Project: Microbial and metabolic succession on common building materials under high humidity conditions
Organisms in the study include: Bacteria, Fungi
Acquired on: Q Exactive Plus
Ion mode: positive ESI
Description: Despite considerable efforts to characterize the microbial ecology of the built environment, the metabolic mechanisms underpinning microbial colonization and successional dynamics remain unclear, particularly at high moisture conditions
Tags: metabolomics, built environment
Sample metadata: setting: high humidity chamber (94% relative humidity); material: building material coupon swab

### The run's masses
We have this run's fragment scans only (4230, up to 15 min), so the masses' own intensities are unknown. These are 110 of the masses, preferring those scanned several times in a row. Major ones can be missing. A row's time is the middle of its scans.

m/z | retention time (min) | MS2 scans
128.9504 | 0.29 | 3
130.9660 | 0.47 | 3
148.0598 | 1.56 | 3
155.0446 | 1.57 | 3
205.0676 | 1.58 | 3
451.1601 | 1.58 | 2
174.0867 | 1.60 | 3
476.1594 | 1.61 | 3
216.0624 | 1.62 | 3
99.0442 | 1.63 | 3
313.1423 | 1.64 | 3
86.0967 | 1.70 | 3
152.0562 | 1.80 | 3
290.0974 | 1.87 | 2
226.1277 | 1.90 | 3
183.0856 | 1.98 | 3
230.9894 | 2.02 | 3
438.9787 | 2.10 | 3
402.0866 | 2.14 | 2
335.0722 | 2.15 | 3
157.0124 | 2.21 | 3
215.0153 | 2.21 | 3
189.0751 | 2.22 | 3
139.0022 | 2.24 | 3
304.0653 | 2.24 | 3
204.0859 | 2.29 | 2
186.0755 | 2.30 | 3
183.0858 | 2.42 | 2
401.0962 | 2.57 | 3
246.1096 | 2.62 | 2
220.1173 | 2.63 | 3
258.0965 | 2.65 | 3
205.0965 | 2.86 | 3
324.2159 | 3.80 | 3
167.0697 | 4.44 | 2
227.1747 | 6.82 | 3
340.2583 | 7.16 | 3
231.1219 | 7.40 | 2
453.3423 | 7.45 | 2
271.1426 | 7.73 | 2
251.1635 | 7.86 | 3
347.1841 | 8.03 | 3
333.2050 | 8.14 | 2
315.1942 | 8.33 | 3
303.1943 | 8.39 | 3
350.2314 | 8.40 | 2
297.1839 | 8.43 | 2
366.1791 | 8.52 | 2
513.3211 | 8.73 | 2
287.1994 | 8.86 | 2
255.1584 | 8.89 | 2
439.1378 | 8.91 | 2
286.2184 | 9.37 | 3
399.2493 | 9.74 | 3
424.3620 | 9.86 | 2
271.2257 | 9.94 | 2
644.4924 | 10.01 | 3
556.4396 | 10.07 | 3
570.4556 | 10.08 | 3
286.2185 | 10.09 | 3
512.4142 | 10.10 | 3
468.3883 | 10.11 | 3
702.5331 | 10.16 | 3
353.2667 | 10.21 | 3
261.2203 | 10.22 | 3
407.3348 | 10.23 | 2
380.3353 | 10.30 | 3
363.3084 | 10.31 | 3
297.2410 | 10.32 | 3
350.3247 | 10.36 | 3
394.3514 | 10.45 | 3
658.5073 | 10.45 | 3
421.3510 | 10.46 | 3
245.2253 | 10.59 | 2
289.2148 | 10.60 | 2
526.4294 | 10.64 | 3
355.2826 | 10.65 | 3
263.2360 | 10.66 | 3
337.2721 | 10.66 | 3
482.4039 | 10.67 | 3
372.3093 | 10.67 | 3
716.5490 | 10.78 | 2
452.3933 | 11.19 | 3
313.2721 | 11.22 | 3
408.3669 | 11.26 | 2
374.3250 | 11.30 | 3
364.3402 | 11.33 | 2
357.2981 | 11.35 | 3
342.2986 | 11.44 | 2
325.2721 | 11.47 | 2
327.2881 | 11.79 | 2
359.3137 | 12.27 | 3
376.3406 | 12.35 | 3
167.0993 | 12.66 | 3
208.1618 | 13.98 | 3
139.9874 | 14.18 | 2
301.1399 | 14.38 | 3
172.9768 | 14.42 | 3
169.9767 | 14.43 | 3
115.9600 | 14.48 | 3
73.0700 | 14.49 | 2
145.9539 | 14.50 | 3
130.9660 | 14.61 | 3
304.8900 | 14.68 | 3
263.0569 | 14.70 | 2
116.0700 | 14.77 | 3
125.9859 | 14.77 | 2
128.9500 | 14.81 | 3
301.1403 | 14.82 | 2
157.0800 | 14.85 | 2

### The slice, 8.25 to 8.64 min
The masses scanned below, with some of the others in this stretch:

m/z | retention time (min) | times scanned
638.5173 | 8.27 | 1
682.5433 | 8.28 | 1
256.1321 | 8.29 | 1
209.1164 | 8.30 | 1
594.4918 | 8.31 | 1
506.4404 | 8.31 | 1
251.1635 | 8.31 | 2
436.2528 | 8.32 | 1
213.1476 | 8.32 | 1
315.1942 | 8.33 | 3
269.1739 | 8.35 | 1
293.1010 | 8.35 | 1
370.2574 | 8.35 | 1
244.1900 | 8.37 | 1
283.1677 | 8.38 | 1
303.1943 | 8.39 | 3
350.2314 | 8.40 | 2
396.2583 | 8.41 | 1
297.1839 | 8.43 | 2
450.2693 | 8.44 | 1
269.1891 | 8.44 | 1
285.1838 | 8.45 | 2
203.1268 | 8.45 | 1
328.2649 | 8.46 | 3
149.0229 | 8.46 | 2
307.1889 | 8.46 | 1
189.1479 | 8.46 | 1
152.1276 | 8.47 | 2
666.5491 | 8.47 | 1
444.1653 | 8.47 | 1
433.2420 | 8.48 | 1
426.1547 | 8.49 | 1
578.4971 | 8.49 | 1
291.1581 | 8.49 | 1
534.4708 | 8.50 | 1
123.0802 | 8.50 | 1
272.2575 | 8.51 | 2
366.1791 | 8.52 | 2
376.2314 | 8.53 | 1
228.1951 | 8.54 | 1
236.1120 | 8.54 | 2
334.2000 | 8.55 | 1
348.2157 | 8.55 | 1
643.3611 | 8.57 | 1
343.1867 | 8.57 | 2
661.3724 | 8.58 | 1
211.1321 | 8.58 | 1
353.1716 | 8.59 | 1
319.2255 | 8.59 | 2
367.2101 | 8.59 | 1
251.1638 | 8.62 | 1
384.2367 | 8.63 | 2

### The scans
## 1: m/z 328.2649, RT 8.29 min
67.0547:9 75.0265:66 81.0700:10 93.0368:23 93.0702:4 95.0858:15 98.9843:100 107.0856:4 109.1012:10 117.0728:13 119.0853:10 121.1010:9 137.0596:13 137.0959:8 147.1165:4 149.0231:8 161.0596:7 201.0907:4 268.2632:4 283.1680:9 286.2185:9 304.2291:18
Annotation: Low-mass fragments fit 121.1010 C9H13+, 119.0853 C9H11+, 109.1012 C8H13+, 95.0858 C7H11+, 81.0700 C6H9+.

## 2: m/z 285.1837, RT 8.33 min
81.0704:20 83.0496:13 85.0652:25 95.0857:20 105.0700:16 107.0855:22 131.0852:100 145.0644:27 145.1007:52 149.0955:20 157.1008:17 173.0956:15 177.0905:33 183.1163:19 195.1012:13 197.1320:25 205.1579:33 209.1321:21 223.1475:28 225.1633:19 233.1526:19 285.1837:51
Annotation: Ion formula C19H25O2+; adduct and structure open. Estimated probability 1.00.

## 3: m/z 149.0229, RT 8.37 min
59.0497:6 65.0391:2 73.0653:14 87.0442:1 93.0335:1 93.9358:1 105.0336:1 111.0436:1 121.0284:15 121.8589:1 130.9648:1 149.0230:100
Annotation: Ion formula C8H5O3+; adduct and structure open.

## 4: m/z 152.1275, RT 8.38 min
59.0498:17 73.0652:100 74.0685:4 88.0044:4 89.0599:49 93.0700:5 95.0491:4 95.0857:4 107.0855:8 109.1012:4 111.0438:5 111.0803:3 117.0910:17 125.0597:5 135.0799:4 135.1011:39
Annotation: Peaks explained: 135.1011 C6H15O3+, 117.0910 C6H13O2+, 89.0599 C4H9O2+, 73.0652 C4H9O+. C6H18NO3+; most likely C6H14O3 as [M+NH4]+. No structure assigned. Estimated probability 0.99. Likely class: Organooxygen compounds.
Possible structures for C6H14O3 [M+NH4]+ (probability):
  2-(2-Ethoxyethoxy)ethanol, CCOCCOCCO 50%
  none of these 50%

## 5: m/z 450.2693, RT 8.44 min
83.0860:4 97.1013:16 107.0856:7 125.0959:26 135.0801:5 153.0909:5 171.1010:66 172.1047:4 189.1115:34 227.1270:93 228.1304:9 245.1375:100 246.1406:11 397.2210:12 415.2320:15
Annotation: Assigned product ions: 245.1375 C12H21O5+, 227.1270 C12H19O4+. Best ion formula, uncertain: C21H40NO9+.

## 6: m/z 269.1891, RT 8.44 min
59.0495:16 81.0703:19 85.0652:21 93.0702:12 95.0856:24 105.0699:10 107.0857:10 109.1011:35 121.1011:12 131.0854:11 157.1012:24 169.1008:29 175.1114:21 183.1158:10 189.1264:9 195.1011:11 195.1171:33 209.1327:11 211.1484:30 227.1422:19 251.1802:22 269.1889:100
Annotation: Assigned ions: 195.1171 C15H15+, 109.1011 C8H13+. Ion formula C19H25O+; adduct and structure open. May be an in-source fragment. Estimated probability 1.00.

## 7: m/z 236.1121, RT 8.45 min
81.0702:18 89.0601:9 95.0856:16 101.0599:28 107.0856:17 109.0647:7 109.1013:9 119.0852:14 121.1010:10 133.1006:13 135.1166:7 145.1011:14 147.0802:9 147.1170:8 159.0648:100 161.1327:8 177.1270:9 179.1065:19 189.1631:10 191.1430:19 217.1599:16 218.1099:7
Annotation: Fragment formulas: 159.0648 C7H11O4+, 101.0599 C5H9O2+, 81.0702 C6H9+. Best ion formula, uncertain: C9H18NO6+. Estimated probability 0.86.
Possible structures for C9H14O6 [M+NH4]+ (probability):
  triacetin, CC(=O)OCC(COC(C)=O)OC(C)=O 26%
  none of these 74%

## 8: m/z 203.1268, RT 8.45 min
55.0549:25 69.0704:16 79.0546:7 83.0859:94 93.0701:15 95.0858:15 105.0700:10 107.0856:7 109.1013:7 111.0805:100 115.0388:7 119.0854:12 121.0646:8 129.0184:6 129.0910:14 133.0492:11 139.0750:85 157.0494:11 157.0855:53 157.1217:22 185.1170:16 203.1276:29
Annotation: Tentatively 8-ethoxy-8-oxooctanoic acid, CCOC(=O)CCCCCCC(=O)O (C10H18O4, [M+H]+). Estimated probability 0.67. Likely class: Fatty Acyls.
Possible structures for C10H18O4 [M+H]+ (probability):
  8-ethoxy-8-oxooctanoic acid, CCOC(=O)CCCCCCC(=O)O 67%
  Sebacic acid, O=C(O)CCCCCCCCC(=O)O 4%
  none of these 29%

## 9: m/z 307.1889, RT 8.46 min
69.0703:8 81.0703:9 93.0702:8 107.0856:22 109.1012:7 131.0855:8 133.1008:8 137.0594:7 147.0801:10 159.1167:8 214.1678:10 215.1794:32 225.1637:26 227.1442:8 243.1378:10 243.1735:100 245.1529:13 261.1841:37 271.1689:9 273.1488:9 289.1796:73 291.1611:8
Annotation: Peaks explained: 289.1796 C18H25O3+, 261.1841 C17H25O2+, 243.1735 C17H23O+, 215.1794 C16H23+. Ion formula C18H27O4+; adduct and structure open. Estimated probability 1.00.

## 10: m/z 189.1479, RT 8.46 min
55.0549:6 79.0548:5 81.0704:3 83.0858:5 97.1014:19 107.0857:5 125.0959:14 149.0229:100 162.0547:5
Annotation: C10H21O3+; most likely C10H20O3 as [M+H]+. No structure assigned. Much of the strong signal is not assigned to this ion.

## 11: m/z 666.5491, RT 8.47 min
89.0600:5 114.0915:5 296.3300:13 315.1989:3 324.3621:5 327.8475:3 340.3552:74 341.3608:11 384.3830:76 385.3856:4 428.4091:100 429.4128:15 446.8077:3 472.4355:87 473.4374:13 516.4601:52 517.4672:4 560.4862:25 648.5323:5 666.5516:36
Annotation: Low-mass fragments fit 114.0915 C6H12NO+, 89.0600 C4H9O2+.

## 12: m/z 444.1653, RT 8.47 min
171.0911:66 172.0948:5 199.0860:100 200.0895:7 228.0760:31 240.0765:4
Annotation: Tentatively BRD-K35234321-001-01-9, CC1C(=O)N2c3ccccc3C3(O)CC4C(=O)NC(C)(c5nc6ccccc6c(=O)n54)N1C23 (C24H21N5O4, [M+H]+). Estimated probability 0.56. Likely class: Diazanaphthalenes.
Possible structures for C24H21N5O4 [M+H]+ (probability):
  BRD-K35234321-001-01-9, CC1C(=O)N2c3ccccc3C3(O)CC4C(=O)NC(C)(c5nc6ccccc6c(=O)n54)N1C23 56%
  CC1NC2N(C1=O)c1ccccc1C21CC2c3nc4ccccc4c(=O)n3C(O1)C(=O)N2C 4%
  Fumiquinazoline, CC1NC2N(C1=O)c1ccccc1C21CC2C(=O)NC(C)(O1)c1nc3ccccc3c(=O)n12 3%
  none of these 37%

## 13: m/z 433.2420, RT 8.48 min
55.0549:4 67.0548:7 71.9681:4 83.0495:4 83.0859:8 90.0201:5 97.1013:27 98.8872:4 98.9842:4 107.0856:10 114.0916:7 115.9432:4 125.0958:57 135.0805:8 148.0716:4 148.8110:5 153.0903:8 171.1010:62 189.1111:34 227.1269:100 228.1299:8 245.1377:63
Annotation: Best ion formula, uncertain: C21H37O9+.

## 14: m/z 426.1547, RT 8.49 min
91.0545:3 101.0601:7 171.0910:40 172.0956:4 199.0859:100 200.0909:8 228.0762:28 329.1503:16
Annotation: Ion formula C24H20N5O3+; adduct and structure open. Estimated probability 1.00. Likely class: Diazanaphthalenes.

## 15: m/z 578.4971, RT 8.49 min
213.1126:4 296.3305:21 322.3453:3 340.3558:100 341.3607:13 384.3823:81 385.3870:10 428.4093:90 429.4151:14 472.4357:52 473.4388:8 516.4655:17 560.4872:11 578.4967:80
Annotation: Fragment formulas: 560.4872 C32H66NO6+, 472.4357 C28H58NO4+, 428.4093 C26H54NO3+, 384.3823 C24H50NO2+, 340.3558 C22H46NO+, 296.3305 C20H42N+. Formula C32H67NO7 ([M+H]+), rings plus double bonds: 0. No structure assigned.

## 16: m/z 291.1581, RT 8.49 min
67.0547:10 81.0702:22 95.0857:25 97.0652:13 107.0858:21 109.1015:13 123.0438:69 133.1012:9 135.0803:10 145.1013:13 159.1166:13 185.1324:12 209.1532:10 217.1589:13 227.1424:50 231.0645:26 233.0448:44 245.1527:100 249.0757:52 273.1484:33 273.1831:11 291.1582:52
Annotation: Ion formula C17H23O4+; adduct and structure open. Estimated probability 0.93.

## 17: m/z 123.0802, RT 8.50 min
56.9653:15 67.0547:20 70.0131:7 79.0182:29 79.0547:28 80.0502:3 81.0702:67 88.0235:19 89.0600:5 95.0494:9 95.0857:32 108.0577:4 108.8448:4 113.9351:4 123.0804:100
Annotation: Fragments: 95.0857 C7H11+, 95.0494 C6H7O+, 81.0702 C6H9+, 79.0547 C6H7+, 79.0182 C5H3O+, 67.0547 C5H7+. C8H11O+; most likely C8H10O as [M+H]+. No structure assigned. Estimated probability 0.83.

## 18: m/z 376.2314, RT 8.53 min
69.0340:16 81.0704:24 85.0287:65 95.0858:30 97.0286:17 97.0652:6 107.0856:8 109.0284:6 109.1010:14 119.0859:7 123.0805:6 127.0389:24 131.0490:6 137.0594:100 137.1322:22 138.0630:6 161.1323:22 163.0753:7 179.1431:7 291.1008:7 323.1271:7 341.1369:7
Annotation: Assigned ions: 137.0594 C8H9O2+, 95.0858 C7H11+, 85.0287 C4H5O2+, 81.0704 C6H9+. C18H34NO7+; most likely C18H30O7 as [M+NH4]+. No structure assigned. Estimated probability 0.96.

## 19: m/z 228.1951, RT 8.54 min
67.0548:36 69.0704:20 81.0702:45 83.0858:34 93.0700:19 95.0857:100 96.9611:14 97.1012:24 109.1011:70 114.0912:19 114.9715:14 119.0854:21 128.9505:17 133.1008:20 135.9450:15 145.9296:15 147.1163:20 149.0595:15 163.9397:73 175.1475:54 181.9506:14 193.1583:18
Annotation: C13H26NO2+; most likely C13H25NO2 as [M+H]+. No structure assigned. Estimated probability 0.80.

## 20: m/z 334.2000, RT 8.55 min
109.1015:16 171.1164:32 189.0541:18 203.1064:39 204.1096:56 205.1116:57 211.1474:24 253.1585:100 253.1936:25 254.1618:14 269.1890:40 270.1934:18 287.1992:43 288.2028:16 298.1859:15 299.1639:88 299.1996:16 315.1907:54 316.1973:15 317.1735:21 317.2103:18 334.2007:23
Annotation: C19H28NO4+; most likely C19H24O4 as [M+NH4]+. No structure assigned. Estimated probability 0.88.
Possible structures for C19H24O4 [M+NH4]+ (probability):
  CC(=O)c1ccc2c(c1)C(O)CC1C(C)(C(=O)O)CCCC21C 13%
  gibberellin A9, C=C1CC23CC1CCC2C12CCCC(C)(C(=O)O1)C2C3C(=O)O 5%
  none of these 82%

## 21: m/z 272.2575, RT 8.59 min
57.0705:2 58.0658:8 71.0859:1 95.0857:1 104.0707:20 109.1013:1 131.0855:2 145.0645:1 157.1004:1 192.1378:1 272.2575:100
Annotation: [M+H]+ of C16H33NO2; probably 2-(Dodecyldimethylammonio)acetate, CCCCCCCCCCCC[N+](C)(C)CC(=O)[O-] or a near isomer. Estimated probability 0.81. Likely class: Carboxylic acids and derivatives.

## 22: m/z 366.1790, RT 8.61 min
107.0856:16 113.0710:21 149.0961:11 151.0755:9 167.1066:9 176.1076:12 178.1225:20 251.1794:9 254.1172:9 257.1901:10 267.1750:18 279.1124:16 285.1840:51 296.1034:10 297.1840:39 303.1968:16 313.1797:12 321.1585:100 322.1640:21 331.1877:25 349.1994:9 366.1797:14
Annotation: C21H24N3O3+; most likely C21H23N3O3 as [M+H]+. No structure assigned. A better scan would help confirm this. Estimated probability 0.82.
Possible structures for C21H23N3O3 [M+H]+ (probability):
  Brevianamide C, CC(C)C1CC23CCCN2C(=O)C1(C=C1Nc2ccccc2C1=O)NC3=O 16%
  Brevianamide D, CC(C)C1CC2(C=C3Nc4ccccc4C3=O)NC(=O)C13CCCN3C2=O 11%
  Brevianamide A, CC1(C)C2CC34CCCN3C(=O)C2(CC12Nc1ccccc1C2=O)N=C4O 6%
  Brevianamide Y, CC1(C)C2CC34CCCN3C(=O)C2(CC12C(=O)Nc1ccccc12)NC4=O 3%
  none of these 64%

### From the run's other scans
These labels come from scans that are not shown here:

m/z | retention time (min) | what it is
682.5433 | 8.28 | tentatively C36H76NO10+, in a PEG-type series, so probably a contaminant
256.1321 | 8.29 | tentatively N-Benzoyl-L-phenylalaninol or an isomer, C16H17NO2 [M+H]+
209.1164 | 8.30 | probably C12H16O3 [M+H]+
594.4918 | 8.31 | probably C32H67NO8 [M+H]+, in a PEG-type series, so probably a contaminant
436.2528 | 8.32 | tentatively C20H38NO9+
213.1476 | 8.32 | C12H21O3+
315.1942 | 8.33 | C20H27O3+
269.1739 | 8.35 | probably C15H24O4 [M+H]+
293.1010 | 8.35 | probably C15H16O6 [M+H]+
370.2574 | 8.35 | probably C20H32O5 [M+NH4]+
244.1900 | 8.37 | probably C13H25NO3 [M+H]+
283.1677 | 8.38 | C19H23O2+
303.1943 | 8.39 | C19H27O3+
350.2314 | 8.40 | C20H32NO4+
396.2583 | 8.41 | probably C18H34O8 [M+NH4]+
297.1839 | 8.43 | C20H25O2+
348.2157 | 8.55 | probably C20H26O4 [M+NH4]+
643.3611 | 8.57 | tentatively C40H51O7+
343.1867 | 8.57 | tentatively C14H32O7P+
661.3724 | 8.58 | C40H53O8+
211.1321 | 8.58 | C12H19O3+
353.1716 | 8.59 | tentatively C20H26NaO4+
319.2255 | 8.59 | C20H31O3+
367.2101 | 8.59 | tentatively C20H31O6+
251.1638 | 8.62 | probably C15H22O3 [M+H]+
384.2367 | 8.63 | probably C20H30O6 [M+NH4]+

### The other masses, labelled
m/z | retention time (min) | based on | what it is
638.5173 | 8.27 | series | probably a PEG-type polymer or detergent, in a series with steps of C2H4O
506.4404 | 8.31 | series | probably a PEG-type polymer or detergent, in a series with steps of C2H4O
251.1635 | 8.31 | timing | probably [M+H-H2O]+ of the molecule that gives 269.1739 (C15H24O4)
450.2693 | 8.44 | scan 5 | tentatively C21H40NO9+
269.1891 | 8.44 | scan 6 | C19H25O+
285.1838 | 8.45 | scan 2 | C19H25O2+
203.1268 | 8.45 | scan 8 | tentatively 8-ethoxy-8-oxooctanoic acid, C10H18O4 [M+H]+
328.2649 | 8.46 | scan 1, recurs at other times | unknown (perhaps background, or a peak's tail)
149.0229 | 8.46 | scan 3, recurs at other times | probably C8H5O3+ (perhaps background, or a peak's tail)
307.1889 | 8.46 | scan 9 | C18H27O4+
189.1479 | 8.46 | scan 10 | probably C10H20O3 [M+H]+ (the spectrum may be mixed)
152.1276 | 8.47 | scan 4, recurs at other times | probably C6H14O3 [M+NH4]+ (perhaps background, or a peak's tail)
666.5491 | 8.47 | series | probably a PEG-type polymer or detergent, in a series with steps of C2H4O
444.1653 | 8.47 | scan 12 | tentatively BRD-K35234321-001-01-9, C24H21N5O4 [M+H]+
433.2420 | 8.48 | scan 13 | tentatively C21H37O9+
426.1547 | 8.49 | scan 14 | C24H20N5O3+
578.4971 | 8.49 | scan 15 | probably C32H67NO7 [M+H]+, in a PEG-type series, so probably a contaminant
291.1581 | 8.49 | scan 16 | C17H23O4+
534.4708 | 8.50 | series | probably a PEG-type polymer or detergent, in a series with steps of C2H4O
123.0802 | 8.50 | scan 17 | probably C8H10O [M+H]+
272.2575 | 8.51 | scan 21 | likely 2-(Dodecyldimethylammonio)acetate or an isomer, C16H33NO2 [M+H]+, usually a lab contaminant
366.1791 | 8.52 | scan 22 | probably C21H23N3O3 [M+H]+
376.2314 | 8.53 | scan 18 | probably C18H30O7 [M+NH4]+
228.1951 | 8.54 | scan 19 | probably C13H25NO2 [M+H]+
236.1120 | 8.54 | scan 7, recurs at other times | tentatively C9H18NO6+ (perhaps background, or a peak's tail)
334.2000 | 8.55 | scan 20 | probably C19H24O4 [M+NH4]+

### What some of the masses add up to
- At 8.35 min, 2 masses probably come from one molecule, C15H24O4: 269.1739 [M+H]+ and 251.1635 [M+H-H2O]+.